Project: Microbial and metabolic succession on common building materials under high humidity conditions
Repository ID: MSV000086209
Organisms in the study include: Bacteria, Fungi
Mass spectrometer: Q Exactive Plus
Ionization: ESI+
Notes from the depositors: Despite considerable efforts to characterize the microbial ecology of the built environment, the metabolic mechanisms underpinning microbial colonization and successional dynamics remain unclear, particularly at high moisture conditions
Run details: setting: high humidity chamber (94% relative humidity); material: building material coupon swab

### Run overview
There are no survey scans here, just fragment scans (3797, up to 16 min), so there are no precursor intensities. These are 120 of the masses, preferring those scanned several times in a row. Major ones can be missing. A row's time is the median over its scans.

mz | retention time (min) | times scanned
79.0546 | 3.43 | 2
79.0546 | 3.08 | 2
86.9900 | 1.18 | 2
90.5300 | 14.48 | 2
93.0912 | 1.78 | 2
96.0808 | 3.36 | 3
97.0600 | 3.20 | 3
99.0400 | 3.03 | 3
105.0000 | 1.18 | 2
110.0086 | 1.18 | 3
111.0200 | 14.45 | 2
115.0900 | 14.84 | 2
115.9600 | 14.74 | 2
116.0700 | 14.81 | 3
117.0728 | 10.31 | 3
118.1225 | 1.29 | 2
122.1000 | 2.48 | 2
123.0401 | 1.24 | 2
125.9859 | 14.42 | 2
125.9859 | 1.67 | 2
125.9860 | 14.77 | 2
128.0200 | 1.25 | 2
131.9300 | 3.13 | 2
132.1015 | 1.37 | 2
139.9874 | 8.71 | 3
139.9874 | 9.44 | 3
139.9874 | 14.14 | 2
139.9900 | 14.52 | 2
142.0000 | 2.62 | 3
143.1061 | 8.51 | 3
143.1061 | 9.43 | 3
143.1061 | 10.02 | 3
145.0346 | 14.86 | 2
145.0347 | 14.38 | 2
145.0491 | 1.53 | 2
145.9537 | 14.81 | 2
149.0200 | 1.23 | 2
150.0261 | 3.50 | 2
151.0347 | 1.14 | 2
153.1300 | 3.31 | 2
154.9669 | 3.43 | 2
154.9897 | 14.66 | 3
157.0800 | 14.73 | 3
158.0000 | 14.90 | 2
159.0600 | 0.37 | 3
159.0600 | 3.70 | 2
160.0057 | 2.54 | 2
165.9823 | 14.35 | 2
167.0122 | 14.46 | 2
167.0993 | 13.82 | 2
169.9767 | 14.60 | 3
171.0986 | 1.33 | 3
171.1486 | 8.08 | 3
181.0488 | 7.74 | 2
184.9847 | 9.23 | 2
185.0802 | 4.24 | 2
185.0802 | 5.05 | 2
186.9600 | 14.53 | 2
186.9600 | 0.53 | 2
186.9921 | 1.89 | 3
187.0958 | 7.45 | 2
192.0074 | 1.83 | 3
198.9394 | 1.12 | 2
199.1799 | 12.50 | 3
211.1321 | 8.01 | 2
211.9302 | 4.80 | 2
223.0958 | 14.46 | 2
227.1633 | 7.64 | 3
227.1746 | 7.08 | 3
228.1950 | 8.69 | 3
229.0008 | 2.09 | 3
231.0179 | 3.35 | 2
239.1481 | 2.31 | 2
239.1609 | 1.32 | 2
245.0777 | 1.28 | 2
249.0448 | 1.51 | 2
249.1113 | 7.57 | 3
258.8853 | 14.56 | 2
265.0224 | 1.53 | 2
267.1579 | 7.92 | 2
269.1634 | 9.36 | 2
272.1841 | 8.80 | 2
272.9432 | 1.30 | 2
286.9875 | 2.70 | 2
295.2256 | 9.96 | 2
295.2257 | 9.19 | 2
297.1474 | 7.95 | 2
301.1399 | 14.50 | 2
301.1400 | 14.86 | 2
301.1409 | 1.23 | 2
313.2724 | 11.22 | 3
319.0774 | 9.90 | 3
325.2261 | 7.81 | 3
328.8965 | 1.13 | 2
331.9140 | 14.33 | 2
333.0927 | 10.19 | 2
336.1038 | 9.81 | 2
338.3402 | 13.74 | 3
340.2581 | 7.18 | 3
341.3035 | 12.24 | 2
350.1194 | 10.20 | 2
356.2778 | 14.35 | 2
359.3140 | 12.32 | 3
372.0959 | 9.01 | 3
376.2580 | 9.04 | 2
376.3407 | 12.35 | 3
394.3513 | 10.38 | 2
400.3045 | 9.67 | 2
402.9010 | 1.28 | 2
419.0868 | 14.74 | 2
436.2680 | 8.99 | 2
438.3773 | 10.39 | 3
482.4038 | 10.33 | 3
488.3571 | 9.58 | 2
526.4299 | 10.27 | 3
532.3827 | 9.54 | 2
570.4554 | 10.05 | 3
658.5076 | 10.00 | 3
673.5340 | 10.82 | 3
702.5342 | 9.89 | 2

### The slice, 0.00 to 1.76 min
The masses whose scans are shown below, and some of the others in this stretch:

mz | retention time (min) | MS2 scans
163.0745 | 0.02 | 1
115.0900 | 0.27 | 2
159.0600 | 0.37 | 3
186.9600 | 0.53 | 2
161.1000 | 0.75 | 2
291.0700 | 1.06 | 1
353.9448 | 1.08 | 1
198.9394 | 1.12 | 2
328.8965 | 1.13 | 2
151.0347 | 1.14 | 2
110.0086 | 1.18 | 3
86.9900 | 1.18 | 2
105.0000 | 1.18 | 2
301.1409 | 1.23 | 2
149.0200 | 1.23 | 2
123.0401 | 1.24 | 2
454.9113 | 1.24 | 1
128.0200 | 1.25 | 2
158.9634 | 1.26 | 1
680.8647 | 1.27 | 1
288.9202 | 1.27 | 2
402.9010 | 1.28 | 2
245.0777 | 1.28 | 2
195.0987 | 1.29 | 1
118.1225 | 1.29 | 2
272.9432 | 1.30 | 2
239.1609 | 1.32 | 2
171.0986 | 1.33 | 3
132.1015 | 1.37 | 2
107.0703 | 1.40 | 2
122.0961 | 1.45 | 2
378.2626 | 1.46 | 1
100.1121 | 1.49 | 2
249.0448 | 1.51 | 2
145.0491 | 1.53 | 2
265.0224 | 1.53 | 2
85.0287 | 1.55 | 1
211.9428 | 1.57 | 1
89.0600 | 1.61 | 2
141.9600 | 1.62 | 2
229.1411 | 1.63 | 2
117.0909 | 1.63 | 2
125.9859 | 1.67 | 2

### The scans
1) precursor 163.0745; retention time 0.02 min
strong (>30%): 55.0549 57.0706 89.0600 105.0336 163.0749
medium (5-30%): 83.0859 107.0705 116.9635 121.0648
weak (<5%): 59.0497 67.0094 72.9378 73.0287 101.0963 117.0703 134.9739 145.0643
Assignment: Composition C10H11O2+; not identified further.

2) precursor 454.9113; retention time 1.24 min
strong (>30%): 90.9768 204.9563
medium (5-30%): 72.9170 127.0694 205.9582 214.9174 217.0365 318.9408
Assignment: Reads as inorganic or metal-containing ion. Confidence 0.80.

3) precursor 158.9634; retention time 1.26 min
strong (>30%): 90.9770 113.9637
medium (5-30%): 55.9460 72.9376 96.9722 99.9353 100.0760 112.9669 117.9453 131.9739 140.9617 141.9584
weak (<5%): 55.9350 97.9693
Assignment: Reads as salt cluster ion. Confidence 0.80.

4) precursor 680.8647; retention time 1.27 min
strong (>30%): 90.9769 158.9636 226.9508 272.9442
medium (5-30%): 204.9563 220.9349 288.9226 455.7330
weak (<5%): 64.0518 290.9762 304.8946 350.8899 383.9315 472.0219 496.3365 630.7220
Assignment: Reads as inorganic or metal-containing ion. Confidence 0.80.

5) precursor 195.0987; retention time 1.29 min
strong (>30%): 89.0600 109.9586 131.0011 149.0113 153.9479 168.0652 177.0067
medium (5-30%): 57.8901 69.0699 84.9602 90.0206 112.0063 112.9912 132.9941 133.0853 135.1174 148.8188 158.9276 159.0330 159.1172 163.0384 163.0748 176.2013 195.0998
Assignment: Ion formula probably C9H16NaO3+. Another ion of the same compound would help confirm this. Much of the strong signal is not assigned to this ion.

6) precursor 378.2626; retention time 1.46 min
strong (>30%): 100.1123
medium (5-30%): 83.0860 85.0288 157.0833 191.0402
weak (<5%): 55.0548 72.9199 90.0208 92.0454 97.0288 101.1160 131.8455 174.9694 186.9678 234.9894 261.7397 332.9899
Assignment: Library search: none. Formula candidates: C22H36NO4+, score 0.75. Assuming C22H36NO4+: fragment formulas: 100.1123 C6H14N+, 97.0288 C5H5O2+, 85.0288 C4H5O2+, 83.0860 C6H11+.

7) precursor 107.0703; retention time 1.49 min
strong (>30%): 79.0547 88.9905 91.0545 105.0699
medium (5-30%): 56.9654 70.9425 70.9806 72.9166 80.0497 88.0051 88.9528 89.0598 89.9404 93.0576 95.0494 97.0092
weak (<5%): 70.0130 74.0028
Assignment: Composition C4H11O3+; not identified further. A better scan would help confirm this. Much of the strong signal is not assigned to this ion.

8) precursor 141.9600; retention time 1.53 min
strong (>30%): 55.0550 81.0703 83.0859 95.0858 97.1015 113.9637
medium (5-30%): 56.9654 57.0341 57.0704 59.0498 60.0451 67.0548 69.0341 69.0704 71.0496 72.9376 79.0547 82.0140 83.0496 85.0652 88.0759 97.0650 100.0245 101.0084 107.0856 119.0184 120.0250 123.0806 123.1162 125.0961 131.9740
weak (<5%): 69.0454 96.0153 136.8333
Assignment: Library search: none. Formula: undetermined.

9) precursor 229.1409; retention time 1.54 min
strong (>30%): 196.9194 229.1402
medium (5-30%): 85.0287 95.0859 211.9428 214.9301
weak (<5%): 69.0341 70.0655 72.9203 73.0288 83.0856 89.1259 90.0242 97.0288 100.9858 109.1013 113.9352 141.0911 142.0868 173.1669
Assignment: Ion formula probably C10H22NaO4+. Another ion of the same compound would help confirm this.

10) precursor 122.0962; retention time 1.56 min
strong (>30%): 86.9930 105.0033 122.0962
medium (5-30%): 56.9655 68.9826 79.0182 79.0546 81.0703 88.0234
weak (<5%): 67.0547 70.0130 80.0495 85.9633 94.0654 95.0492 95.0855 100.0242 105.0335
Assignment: Composition C8H12N+; not identified further. A better scan would help confirm this. Much of the strong signal is not assigned to this ion.

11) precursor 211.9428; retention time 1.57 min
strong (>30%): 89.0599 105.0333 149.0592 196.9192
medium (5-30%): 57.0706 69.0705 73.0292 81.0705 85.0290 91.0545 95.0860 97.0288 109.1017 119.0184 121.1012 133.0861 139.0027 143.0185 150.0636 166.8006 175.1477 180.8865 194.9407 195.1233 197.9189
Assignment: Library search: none. Formula: undetermined.

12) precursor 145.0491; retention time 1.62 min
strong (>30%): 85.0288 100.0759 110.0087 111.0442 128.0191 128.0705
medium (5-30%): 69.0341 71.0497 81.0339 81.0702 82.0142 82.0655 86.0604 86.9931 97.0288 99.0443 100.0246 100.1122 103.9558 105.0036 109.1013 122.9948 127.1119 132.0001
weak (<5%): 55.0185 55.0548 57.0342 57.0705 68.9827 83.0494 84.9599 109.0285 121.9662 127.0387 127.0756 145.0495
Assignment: Composition C6H9O4+; not identified further. Possibly formed in the source.

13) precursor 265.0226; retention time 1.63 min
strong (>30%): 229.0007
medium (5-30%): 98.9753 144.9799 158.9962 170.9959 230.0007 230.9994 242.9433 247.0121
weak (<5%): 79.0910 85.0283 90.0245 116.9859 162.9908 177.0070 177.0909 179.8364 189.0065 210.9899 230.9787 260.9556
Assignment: Reads as calcium adduct ion (CaC7H13O8+). A better scan would help confirm this. Confidence 0.95.

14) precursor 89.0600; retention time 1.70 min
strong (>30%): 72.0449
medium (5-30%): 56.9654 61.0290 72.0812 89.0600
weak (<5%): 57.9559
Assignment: Composition C4H9O2+; not identified further. A better scan would help confirm this. Much of the strong signal is not assigned to this ion.

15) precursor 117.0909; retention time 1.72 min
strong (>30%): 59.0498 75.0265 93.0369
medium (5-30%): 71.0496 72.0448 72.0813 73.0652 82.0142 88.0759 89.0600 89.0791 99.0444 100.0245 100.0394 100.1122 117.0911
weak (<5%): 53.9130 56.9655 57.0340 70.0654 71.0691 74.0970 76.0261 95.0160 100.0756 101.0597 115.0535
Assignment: C6H13O2+; most likely C6H12O2 as [M+H]+. No structure assigned. Much of the strong signal is not assigned to this ion.

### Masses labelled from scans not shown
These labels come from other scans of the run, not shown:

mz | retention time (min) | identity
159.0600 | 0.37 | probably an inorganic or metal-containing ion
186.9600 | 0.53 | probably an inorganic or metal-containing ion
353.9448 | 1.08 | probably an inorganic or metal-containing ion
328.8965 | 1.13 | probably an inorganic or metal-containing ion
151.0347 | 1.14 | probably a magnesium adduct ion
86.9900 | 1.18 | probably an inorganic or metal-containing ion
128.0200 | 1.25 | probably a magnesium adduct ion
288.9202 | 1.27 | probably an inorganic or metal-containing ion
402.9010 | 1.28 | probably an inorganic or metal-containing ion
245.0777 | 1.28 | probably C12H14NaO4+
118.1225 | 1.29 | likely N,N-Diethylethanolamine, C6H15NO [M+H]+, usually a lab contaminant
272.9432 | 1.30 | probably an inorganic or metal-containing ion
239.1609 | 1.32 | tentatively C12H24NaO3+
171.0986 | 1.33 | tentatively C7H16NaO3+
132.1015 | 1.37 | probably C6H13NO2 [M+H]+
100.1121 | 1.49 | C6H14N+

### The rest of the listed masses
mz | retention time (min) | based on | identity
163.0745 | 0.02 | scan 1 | probably C10H11O2+
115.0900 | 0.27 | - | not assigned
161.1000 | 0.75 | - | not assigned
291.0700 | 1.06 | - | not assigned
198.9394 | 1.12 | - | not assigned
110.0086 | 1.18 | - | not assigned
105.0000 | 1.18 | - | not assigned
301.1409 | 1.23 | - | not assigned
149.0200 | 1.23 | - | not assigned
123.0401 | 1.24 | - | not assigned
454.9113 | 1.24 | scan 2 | probably an inorganic or metal-containing ion
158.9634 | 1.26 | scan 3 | probably a salt cluster ion
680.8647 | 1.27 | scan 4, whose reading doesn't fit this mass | not assigned
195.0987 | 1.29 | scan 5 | tentatively C9H16NaO3+ (the spectrum may be mixed)
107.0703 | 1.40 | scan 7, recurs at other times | probably C4H11O3+ (the spectrum may be mixed) (perhaps background, or a peak's tail)
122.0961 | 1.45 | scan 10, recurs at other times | probably C8H12N+ (the spectrum may be mixed) (perhaps background, or a peak's tail)
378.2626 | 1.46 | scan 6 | not assigned
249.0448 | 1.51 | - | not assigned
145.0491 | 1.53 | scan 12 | probably C6H9O4+
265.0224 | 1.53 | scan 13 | probably a calcium adduct ion
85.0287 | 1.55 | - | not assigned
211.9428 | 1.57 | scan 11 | not assigned
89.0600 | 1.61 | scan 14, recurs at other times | probably C4H9O2+ (the spectrum may be mixed) (perhaps background, or a peak's tail)
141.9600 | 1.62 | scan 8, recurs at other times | not assigned (perhaps background, or a peak's tail)
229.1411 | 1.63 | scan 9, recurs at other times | tentatively C10H22NaO4+ (perhaps background, or a peak's tail)
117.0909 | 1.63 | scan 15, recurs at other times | probably C6H12O2 [M+H]+ (the spectrum may be mixed) (perhaps background, or a peak's tail)
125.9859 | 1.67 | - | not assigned